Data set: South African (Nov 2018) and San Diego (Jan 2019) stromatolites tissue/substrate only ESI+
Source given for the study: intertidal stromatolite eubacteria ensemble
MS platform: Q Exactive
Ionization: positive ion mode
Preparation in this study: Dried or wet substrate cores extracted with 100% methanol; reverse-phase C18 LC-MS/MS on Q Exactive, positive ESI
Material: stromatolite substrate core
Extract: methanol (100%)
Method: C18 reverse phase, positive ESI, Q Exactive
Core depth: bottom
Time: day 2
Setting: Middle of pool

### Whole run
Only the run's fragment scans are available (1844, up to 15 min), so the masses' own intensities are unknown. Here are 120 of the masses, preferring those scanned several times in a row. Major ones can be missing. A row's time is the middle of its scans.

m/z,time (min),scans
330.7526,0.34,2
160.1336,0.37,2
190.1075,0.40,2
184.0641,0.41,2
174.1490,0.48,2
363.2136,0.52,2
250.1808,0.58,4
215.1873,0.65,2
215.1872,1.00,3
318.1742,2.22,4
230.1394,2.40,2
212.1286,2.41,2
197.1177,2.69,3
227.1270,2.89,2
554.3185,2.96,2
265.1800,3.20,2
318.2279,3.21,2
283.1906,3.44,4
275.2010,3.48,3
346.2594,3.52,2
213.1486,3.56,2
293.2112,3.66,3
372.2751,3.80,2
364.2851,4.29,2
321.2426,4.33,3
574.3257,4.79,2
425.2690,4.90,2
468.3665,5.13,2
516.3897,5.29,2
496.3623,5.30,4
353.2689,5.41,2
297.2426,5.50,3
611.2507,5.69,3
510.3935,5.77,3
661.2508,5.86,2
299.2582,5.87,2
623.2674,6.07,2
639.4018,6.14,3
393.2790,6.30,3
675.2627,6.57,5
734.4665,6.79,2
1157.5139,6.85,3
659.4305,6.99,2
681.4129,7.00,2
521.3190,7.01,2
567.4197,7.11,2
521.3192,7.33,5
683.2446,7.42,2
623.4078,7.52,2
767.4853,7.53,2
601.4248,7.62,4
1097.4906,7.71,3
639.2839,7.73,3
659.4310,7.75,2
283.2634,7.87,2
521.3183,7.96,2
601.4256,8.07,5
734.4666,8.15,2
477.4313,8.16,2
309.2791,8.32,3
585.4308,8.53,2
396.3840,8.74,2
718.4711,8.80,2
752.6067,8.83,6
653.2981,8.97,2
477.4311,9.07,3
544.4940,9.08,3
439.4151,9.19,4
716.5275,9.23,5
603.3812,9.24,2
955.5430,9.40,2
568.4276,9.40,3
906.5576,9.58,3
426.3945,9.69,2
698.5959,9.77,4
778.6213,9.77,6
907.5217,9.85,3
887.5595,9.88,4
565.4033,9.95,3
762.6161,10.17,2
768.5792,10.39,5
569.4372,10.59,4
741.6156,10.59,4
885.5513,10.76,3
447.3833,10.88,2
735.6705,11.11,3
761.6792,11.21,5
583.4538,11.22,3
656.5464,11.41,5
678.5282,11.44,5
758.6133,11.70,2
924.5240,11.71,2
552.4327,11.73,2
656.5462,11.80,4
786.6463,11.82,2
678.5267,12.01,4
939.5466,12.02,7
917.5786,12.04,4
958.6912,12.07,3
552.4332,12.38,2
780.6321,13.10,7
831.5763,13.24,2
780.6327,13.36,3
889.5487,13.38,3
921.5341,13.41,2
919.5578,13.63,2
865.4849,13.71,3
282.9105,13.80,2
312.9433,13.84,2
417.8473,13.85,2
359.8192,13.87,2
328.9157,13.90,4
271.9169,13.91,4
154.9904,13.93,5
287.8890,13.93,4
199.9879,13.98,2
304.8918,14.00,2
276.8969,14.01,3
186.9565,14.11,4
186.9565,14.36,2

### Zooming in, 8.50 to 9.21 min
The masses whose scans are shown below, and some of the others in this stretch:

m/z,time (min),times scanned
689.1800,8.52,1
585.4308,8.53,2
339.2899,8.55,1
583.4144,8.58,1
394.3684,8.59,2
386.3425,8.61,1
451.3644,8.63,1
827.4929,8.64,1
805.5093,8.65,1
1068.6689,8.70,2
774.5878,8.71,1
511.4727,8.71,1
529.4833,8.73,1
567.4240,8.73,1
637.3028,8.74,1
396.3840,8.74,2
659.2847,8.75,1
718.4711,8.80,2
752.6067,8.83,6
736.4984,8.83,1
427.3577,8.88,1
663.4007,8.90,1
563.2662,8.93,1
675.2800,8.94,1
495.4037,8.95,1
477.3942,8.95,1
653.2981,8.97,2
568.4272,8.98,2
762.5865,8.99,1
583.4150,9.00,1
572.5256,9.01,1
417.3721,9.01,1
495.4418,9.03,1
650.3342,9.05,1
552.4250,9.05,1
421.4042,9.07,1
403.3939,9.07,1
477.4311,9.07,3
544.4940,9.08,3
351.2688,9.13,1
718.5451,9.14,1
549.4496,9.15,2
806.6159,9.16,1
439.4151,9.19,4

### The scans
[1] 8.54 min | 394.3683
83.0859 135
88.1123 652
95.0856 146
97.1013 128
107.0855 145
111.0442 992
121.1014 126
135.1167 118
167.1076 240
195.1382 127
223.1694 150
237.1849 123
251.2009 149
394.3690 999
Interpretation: Ion formula probably C25H48NO2+.
Annotated peaks:
- 394.3690: precursor
- 251.2009: C16H27O2+
- 237.1849: C15H25O2+
- 223.1694: C14H23O2+
- 195.1382: C12H19O2+
- 167.1076: C10H15O2+
- 135.1167: C10H15+
- 121.1014: C9H13+
- 111.0442: C6H7O2+
- 107.0855: C8H11+
- 97.1013: C7H13+
- 95.0856: C7H11+
- 83.0859: C6H11+

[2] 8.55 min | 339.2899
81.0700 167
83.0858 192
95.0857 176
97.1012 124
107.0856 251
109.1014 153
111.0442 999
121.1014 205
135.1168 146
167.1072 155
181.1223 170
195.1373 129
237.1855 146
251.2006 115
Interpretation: Likely formula C21H38O3 ([M+H]+, ion C21H39O3+).
Annotated peaks:
- 251.2006: C16H27O2+ (C5H12O lost)
- 237.1855: C15H25O2+
- 195.1373: C12H19O2+
- 181.1223: C11H17O2+
- 167.1072: C10H15O2+
- 135.1168: C10H15+
- 121.1014: C9H13+
- 111.0442: C6H7O2+
- 109.1014: C8H13+
- 107.0856: C8H11+
- 97.1012: C7H13+
- 95.0857: C7H11+
- 83.0858: C6H11+
- 81.0700: C6H9+
Possible structures for C21H38O3 [M+H]+ (probability):
- 7% CC1C=C(CCCCCCCCCCCCCCCCO)C(=O)O1 (in silico)
- 7% 4-[(15S)-15-hydroxyhexadecyl]-3-methyl-2H-furan-5-one, CC1=C(CCCCCCCCCCCCCCC(C)O)C(=O)OC1
- 4% 3-[(15S)-15-hydroxyhexadecyl]-4-methyl-2H-furan-5-one, CC1=C(CCCCCCCCCCCCCCC(C)O)COC1=O
- 3% 3-[(2R)-2-hydroxy-14-methylhexadecyl]-2H-furan-5-one, CCC(C)CCCCCCCCCCCC(O)CC1=CC(=O)OC1
- 79% other

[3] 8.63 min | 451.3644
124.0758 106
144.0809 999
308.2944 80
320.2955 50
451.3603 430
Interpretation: Candidate ion formulas, none certain: C25H47N4O3+, score 0.65. Top candidate: [M+H]+ of C25H46N4O3. If C25H47N4O3+: fragments: 320.2955 C21H38NO+, 308.2944 C20H38NO+, 144.0809 C10H10N+, 124.0758 C7H10NO+.

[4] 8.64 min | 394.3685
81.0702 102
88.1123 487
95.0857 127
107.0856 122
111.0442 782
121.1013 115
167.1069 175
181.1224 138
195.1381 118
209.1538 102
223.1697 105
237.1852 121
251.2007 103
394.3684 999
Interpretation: Ion formula probably C25H48NO2+.
Annotated peaks:
- 394.3684: precursor
- 251.2007: C16H27O2+
- 237.1852: C15H25O2+
- 223.1697: C14H23O2+
- 209.1538: C13H21O2+
- 195.1381: C12H19O2+
- 181.1224: C11H17O2+
- 167.1069: C10H15O2+
- 121.1013: C9H13+
- 111.0442: C6H7O2+
- 107.0856: C8H11+
- 95.0857: C7H11+
- 81.0702: C6H9+

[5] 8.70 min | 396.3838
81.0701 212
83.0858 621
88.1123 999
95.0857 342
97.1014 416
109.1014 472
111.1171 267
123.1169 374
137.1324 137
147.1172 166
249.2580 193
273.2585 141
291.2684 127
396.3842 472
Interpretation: Ion formula probably C25H50NO2+.
Annotated peaks:
- 396.3842: precursor
- 249.2580: C18H33+
- 147.1172: C11H15+
- 137.1324: C10H17+
- 123.1169: C9H15+
- 111.1171: C8H15+
- 109.1014: C8H13+
- 97.1014: C7H13+
- 95.0857: C7H11+
- 88.1123: C5H14N+
- 83.0858: C6H11+
- 81.0701: C6H9+

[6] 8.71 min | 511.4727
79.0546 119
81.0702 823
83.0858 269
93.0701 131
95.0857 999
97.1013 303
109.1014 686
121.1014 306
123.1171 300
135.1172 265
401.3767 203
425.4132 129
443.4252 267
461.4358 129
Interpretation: Composition C32H63O4+; not identified further.
Annotated peaks:
- 461.4358: C31H57O2+
- 443.4252: C31H55O+
- 425.4132: C31H53+
- 135.1172: C10H15+
- 123.1171: C9H15+
- 121.1014: C9H13+
- 109.1014: C8H13+
- 97.1013: C7H13+
- 95.0857: C7H11+
- 93.0701: C7H9+
- 83.0858: C6H11+
- 81.0702: C6H9+
- 79.0546: C6H7+

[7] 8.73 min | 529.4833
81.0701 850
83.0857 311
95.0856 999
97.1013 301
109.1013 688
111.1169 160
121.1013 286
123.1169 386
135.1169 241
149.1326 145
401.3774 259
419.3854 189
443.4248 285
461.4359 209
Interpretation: Likely formula C32H64O5 ([M+H]+, ion C32H65O5+).
Annotated peaks:
- 461.4359: C31H57O2+
- 443.4248: C31H55O+
- 149.1326: C11H17+
- 135.1169: C10H15+
- 123.1169: C9H15+
- 121.1013: C9H13+
- 111.1169: C8H15+
- 109.1013: C8H13+
- 97.1013: C7H13+
- 95.0856: C7H11+
- 83.0857: C6H11+
- 81.0701: C6H9+

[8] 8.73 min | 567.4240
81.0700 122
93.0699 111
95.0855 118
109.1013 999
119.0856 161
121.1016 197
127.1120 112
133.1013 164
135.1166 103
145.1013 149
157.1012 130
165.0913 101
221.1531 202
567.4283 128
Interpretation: Composition C40H55O2+; not identified further. Class: Prenol lipids.
Annotated peaks:
- 221.1531: C14H21O2+
- 165.0913: C10H13O2+
- 157.1012: C12H13+
- 145.1013: C11H13+
- 135.1166: C10H15+
- 133.1013: C10H13+
- 127.1120: C8H15O+
- 121.1016: C9H13+
- 119.0856: C9H11+
- 109.1013: C8H13+
- 95.0855: C7H11+
- 93.0699: C7H9+
- 81.0700: C6H9+

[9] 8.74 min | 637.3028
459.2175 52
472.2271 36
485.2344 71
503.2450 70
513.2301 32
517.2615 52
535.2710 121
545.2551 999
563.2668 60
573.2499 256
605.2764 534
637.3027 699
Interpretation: Likely formula C37H40N4O6 ([M+H]+, ion C37H41N4O6+). Class: Tetrapyrroles and derivatives.
Annotated peaks:
- 637.3027: precursor
- 605.2764: C36H37N4O5+ (CH4O lost)
- 573.2499: C35H33N4O4+
- 563.2668: C34H35N4O4+ (C3H6O2 lost)
- 545.2551: C34H33N4O3+ (C3H8O3 lost)
- 535.2710: C33H35N4O3+
Possible structures for C37H40N4O6 [M+H]+ (probability):
- 26% C=Cc1c(C)c2cc3nc(c(CC(=O)OC)c4nc(cc5[nH]c(cc1[nH]2)c(C)c5CC)C(C)=C4C(=O)OC)C(=CCC(=O)OC)C3C
- 3% C=Cc1c(C)c2cc3nc(c(CCC(=O)OC)c4nc(cc5[nH]c(cc1[nH]2)c(C)c5CC)C(C)=C4C(=O)OC)C(CCC(=O)O)=C3C
- 71% other

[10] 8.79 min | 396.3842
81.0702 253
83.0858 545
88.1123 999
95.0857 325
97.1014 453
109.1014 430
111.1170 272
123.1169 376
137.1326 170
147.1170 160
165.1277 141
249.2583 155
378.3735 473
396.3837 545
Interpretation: Ion formula probably C25H50NO2+.
Annotated peaks:
- 396.3837: precursor
- 378.3735: C25H48NO+ (H2O lost)
- 249.2583: C18H33+
- 165.1277: C11H17O+
- 147.1170: C11H15+
- 137.1326: C10H17+
- 123.1169: C9H15+
- 111.1170: C8H15+
- 109.1014: C8H13+
- 97.1014: C7H13+
- 95.0857: C7H11+
- 88.1123: C5H14N+
- 83.0858: C6H11+
- 81.0702: C6H9+

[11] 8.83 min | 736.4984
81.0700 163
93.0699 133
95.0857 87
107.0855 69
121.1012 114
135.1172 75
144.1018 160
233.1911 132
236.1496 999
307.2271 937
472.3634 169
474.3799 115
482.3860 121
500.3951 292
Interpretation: Candidate ion formulas, none certain: C41H70NO10+, score 0.59. If C41H70NO10+: assigned ions: 500.3951 C28H54NO6+, 482.3860 C28H52NO5+, 474.3799 C26H52NO6+, 472.3634 C26H50NO6+, 307.2271 C19H31O3+, 236.1496 C10H22NO5+, 233.1911 C16H25O+, 144.1018 C7H14NO2+, 135.1172 C10H15+, 121.1012 C9H13+, 107.0855 C8H11+, 95.0857 C7H11+, 93.0699 C7H9+, 81.0700 C6H9+.

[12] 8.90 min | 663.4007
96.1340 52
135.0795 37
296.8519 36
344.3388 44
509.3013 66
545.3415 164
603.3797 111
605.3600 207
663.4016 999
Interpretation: Ion formula probably C42H56NaO5+. Another ion of the same compound would help confirm this.
Annotated peaks:
- 663.4016: precursor
- 605.3600: C39H50NaO4+ (C3H6O lost)
- 603.3797: C40H52NaO3+ (C2H4O2 lost)
- 509.3013: C33H42NaO3+

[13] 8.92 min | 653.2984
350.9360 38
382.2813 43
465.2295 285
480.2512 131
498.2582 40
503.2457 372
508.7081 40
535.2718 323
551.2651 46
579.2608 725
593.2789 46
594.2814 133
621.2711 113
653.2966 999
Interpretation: Likely formula C37H40N4O7 ([M+H]+, ion C37H41N4O7+). Class: Tetrapyrroles and derivatives.
Annotated peaks:
- 653.2966: precursor
- 621.2711: C36H37N4O6+ (CH4O lost)
- 594.2814: C35H38N4O5+•
- 593.2789: C35H37N4O5+ (C2H4O2 lost)
- 579.2608: C34H35N4O5+ (C3H6O2 lost)
- 551.2651: C33H35N4O4+
- 498.2582: C27H36N3O6+
Possible structures for C37H40N4O7 [M+H]+ (probability):
- 27% C=Cc1c(C)c2cc3nc(c4c5nc(cc6[nH]c(cc1[nH]2)c(C)c6CC)C(C)=C5C(=O)OC4(OC)C(=O)OC)C(CCC(=O)OC)C3C
- 24% C=Cc1c2[nH]c(c1C)C=C1N=C(C(=C(O)C(=O)OC)C3=NC(=CC4=NC(=C2)C(C)=C4CC)C(C)=C3C(=O)OC)C(CCC(=O)OC)C1C
- 3% CCC1=C(C=O)c2cc3[nH]c(cc4nc(c5c6[nH]c(cc1n2)c(C)c6C(=O)C5(OC)C(=O)OC)C(CCC(=O)OC)C4C)c(C)c3CC (in silico)
- 46% other

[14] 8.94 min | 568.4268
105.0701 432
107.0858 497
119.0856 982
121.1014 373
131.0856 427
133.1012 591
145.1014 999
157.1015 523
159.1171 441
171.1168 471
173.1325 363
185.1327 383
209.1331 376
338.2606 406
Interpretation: Low-mass fragments fit 173.1325 C13H17+, 171.1168 C13H15+, 159.1171 C12H15+, 157.1015 C12H13+, 145.1014 C11H13+, 133.1012 C10H13+, 131.0856 C10H11+, 121.1014 C9H13+, 119.0856 C9H11+, 107.0858 C8H11+, 105.0701 C8H9+. Candidate ion formulas, none certain: C38H54N3O+, score 0.15.

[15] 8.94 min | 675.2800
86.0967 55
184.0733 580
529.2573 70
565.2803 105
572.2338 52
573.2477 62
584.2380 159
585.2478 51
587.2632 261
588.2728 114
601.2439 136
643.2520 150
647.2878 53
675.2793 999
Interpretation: Elutes with scan 13, and together they fit one molecule, C37H40N4O7, as [M+H]+ there and [M+Na]+ here. Going by this scan only: Mass differences fit CH4O to 643.2520. Low-mass fragments fit 86.0967 C5H12N+.

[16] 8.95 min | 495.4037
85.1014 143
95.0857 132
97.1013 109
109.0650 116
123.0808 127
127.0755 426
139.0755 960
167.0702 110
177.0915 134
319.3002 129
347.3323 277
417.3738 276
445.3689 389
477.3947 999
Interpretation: Composition C30H55O5+; not identified further.
Annotated peaks:
- 477.3947: C30H53O4+ (H2O lost)
- 445.3689: C29H49O3+
- 417.3738: C28H49O2+ (C2H6O3 lost)
- 347.3323: C24H43O+
- 319.3002: C22H39O+
- 177.0915: C11H13O2+
- 167.0702: C9H11O3+
- 139.0755: C8H11O2+
- 127.0755: C7H11O2+
- 123.0808: C8H11O+
- 109.0650: C7H9O+
- 97.1013: C7H13+
- 95.0857: C7H11+
- 85.1014: C6H13+

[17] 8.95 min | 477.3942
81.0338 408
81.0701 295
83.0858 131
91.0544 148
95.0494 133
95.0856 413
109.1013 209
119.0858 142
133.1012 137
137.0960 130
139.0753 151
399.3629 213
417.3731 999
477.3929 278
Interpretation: Composition C30H53O4+; not identified further.
Annotated peaks:
- 477.3929: precursor
- 417.3731: C28H49O2+ (C2H4O2 lost)
- 399.3629: C28H47O+ (C2H6O3 lost)
- 139.0753: C8H11O2+
- 137.0960: C9H13O+
- 133.1012: C10H13+
- 119.0858: C9H11+
- 109.1013: C8H13+
- 95.0856: C7H11+
- 95.0494: C6H7O+
- 91.0544: C7H7+
- 83.0858: C6H11+
- 81.0701: C6H9+
- 81.0338: C5H5O+

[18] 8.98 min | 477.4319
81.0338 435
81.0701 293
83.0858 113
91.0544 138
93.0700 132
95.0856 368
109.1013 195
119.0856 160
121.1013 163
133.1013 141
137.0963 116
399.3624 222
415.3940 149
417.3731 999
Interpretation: Likely formula C31H56O3 ([M+H]+, ion C31H57O3+).
Annotated peaks:
- 417.3731: C28H49O2+ (C3H8O lost)
- 415.3940: C29H51O+ (C2H6O2 lost)
- 399.3624: C28H47O+
- 137.0963: C9H13O+
- 133.1013: C10H13+
- 121.1013: C9H13+
- 119.0856: C9H11+
- 109.1013: C8H13+
- 95.0856: C7H11+
- 93.0700: C7H9+
- 91.0544: C7H7+
- 83.0858: C6H11+
- 81.0701: C6H9+
- 81.0338: C5H5O+

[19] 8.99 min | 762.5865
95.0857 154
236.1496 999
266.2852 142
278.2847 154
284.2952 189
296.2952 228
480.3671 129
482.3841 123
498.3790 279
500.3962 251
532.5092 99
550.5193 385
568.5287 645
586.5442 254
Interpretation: Low-mass fragments fit 95.0857 C7H11+.

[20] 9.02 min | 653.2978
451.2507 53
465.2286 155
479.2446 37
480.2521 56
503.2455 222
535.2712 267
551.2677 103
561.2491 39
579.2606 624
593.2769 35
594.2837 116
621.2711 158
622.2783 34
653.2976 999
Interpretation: Likely formula C37H40N4O7 ([M+H]+, ion C37H41N4O7+). Class: Tetrapyrroles and derivatives.
Annotated peaks:
- 653.2976: precursor
- 621.2711: C36H37N4O6+ (CH4O lost)
- 593.2769: C35H37N4O5+ (C2H4O2 lost)
- 579.2606: C34H35N4O5+ (C3H6O2 lost)
- 561.2491: C34H33N4O4+ (C3H8O3 lost)
- 551.2677: C33H35N4O4+
- 451.2507: C29H31N4O+
Possible structures for C37H40N4O7 [M+H]+ (probability):
- 27% C=Cc1c(C)c2cc3nc(c4c5nc(cc6[nH]c(cc1[nH]2)c(C)c6CC)C(C)=C5C(=O)OC4(OC)C(=O)OC)C(CCC(=O)OC)C3C
- 24% C=Cc1c2[nH]c(c1C)C=C1N=C(C(=C(O)C(=O)OC)C3=NC(=CC4=NC(=C2)C(C)=C4CC)C(C)=C3C(=O)OC)C(CCC(=O)OC)C1C
- 3% CCC1=C(C=O)c2cc3[nH]c(cc4nc(c5c6[nH]c(cc1n2)c(C)c6C(=O)C5(OC)C(=O)OC)C(CCC(=O)OC)C4C)c(C)c3CC (in silico)
- 46% other

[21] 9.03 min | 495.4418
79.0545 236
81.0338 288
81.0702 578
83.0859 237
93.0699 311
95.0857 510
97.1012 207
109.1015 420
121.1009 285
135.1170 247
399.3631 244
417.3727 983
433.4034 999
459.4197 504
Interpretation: Composition C31H59O4+; not identified further.
Annotated peaks:
- 459.4197: C31H55O2+ (2 H2O lost)
- 433.4034: C29H53O2+ (C2H6O2 lost)
- 417.3727: C28H49O2+
- 399.3631: C28H47O+
- 135.1170: C10H15+
- 121.1009: C9H13+
- 109.1015: C8H13+
- 97.1012: C7H13+
- 95.0857: C7H11+
- 93.0699: C7H9+
- 83.0859: C6H11+
- 81.0702: C6H9+
- 81.0338: C5H5O+
- 79.0545: C6H7+

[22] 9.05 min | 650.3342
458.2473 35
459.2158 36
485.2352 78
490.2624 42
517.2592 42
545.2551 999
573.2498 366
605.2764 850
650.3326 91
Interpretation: Likely formula C38H43N5O5 ([M+H]+, ion C38H44N5O5+). Class: Tetrapyrroles and derivatives.
Annotated peaks:
- 650.3326: precursor
- 605.2764: C36H37N4O5+ (C2H7N lost)
- 573.2498: C35H33N4O4+
- 545.2551: C34H33N4O3+
- 517.2592: C33H33N4O2+

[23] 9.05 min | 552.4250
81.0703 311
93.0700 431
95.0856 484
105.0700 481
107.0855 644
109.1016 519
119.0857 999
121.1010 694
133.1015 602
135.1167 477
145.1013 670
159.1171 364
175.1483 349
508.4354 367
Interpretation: Precursor ion composition C32H58NO6+; no structure assigned.
Annotated peaks:
- 508.4354: C31H58NO4+ (CO2 lost)
- 175.1483: C13H19+
- 159.1171: C12H15+
- 145.1013: C11H13+
- 135.1167: C10H15+
- 133.1015: C10H13+
- 121.1010: C9H13+
- 119.0857: C9H11+
- 109.1016: C8H13+
- 107.0855: C8H11+
- 105.0700: C8H9+
- 95.0856: C7H11+
- 93.0700: C7H9+
- 81.0703: C6H9+

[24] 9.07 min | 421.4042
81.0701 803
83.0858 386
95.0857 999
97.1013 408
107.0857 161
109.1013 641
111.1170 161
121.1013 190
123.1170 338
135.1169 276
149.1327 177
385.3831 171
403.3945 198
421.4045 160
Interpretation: Composition C28H53O2+; not identified further.
Annotated peaks:
- 421.4045: precursor
- 403.3945: C28H51O+ (H2O lost)
- 385.3831: C28H49+ (2 H2O lost)
- 149.1327: C11H17+
- 135.1169: C10H15+
- 123.1170: C9H15+
- 121.1013: C9H13+
- 111.1170: C8H15+
- 109.1013: C8H13+
- 107.0857: C8H11+
- 97.1013: C7H13+
- 95.0857: C7H11+
- 83.0858: C6H11+
- 81.0701: C6H9+

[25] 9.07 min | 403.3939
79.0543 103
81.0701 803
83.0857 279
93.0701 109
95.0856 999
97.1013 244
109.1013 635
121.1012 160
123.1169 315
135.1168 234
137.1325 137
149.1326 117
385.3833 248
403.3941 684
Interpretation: Composition C28H51O+; not identified further.
Annotated peaks:
- 403.3941: precursor
- 385.3833: C28H49+ (H2O lost)
- 149.1326: C11H17+
- 137.1325: C10H17+
- 135.1168: C10H15+
- 123.1169: C9H15+
- 121.1012: C9H13+
- 109.1013: C8H13+
- 97.1013: C7H13+
- 95.0856: C7H11+
- 93.0701: C7H9+
- 83.0857: C6H11+
- 81.0701: C6H9+
- 79.0543: C6H7+

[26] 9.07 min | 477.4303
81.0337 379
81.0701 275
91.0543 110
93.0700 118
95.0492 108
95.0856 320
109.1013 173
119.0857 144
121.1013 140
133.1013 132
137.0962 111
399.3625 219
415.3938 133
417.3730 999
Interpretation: Likely formula C31H56O3 ([M+H]+, ion C31H57O3+).
Annotated peaks:
- 417.3730: C28H49O2+ (C3H8O lost)
- 415.3938: C29H51O+ (C2H6O2 lost)
- 399.3625: C28H47O+
- 137.0962: C9H13O+
- 133.1013: C10H13+
- 121.1013: C9H13+
- 119.0857: C9H11+
- 109.1013: C8H13+
- 95.0856: C7H11+
- 95.0492: C6H7O+
- 93.0700: C7H9+
- 91.0543: C7H7+
- 81.0701: C6H9+
- 81.0337: C5H5O+

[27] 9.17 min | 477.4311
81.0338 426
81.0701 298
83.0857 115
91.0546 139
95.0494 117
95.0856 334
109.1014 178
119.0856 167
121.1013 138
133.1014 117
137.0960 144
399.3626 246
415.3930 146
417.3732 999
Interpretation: Likely formula C31H56O3 ([M+H]+, ion C31H57O3+).
Annotated peaks:
- 417.3732: C28H49O2+ (C3H8O lost)
- 415.3930: C29H51O+ (C2H6O2 lost)
- 399.3626: C28H47O+
- 137.0960: C9H13O+
- 133.1014: C10H13+
- 121.1013: C9H13+
- 119.0856: C9H11+
- 109.1014: C8H13+
- 95.0856: C7H11+
- 95.0494: C6H7O+
- 91.0546: C7H7+
- 83.0857: C6H11+
- 81.0701: C6H9+
- 81.0338: C5H5O+

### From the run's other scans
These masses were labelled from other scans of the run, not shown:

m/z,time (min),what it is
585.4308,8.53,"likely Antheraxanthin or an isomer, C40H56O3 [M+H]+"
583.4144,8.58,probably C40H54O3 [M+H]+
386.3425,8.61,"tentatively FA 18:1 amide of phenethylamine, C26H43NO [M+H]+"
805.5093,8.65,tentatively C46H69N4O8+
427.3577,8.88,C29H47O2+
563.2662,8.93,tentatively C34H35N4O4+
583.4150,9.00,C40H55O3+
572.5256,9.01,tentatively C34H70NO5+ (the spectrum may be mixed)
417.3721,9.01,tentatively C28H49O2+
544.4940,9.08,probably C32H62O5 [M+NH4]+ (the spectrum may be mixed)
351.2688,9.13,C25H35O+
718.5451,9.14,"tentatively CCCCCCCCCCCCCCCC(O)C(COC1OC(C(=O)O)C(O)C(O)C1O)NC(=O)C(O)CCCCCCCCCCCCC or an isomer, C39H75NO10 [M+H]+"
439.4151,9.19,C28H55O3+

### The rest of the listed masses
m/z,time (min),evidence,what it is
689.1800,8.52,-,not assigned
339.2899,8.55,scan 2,probably C21H38O3 [M+H]+
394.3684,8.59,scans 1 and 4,tentatively C25H48NO2+
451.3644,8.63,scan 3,not assigned
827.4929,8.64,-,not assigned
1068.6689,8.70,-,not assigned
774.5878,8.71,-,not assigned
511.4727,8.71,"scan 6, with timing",probably [M+H-H2O]+ of the molecule that gives 529.4833 (C32H64O5)
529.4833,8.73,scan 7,probably C32H64O5 [M+H]+
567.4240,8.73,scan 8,C40H55O2+
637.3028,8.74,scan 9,probably C37H40N4O6 [M+H]+
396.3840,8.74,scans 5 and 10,tentatively C25H50NO2+
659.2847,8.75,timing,probably [M+Na]+ of the molecule that gives 637.3028 (C37H40N4O6)
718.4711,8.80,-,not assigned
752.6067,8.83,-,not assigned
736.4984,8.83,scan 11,not assigned
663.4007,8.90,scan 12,tentatively C42H56NaO5+
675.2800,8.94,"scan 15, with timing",probably [M+Na]+ of the molecule that gives 653.2981 (C37H40N4O7)
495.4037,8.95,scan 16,C30H55O5+
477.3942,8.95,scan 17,C30H53O4+
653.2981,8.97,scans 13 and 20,probably C37H40N4O7 [M+H]+
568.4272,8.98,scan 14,not assigned
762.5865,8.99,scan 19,not assigned
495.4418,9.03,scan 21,C31H59O4+
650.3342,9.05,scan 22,probably C38H43N5O5 [M+H]+
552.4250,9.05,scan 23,C32H58NO6+
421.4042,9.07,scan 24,C28H53O2+
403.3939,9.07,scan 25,C28H51O+
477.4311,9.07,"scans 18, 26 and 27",probably C31H56O3 [M+H]+
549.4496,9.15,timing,probably [M+Na]+ of the molecule that gives 544.4940 (C32H62O5)
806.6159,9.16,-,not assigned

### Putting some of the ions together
- At 8.73 min, 2 masses probably come from one molecule, C32H64O5: 529.4833 [M+H]+ and 511.4727 [M+H-H2O]+.
- At 8.74 min, 2 masses probably come from one molecule, C37H40N4O6: 637.3028 [M+H]+ and 659.2847 [M+Na]+.
- At 8.97 min, 2 masses probably come from one molecule, C37H40N4O7: 653.2981 [M+H]+ and 675.2800 [M+Na]+.
- At 9.08 min, 2 masses probably come from one molecule, C32H62O5: 544.4940 [M+NH4]+ and 549.4496 [M+Na]+.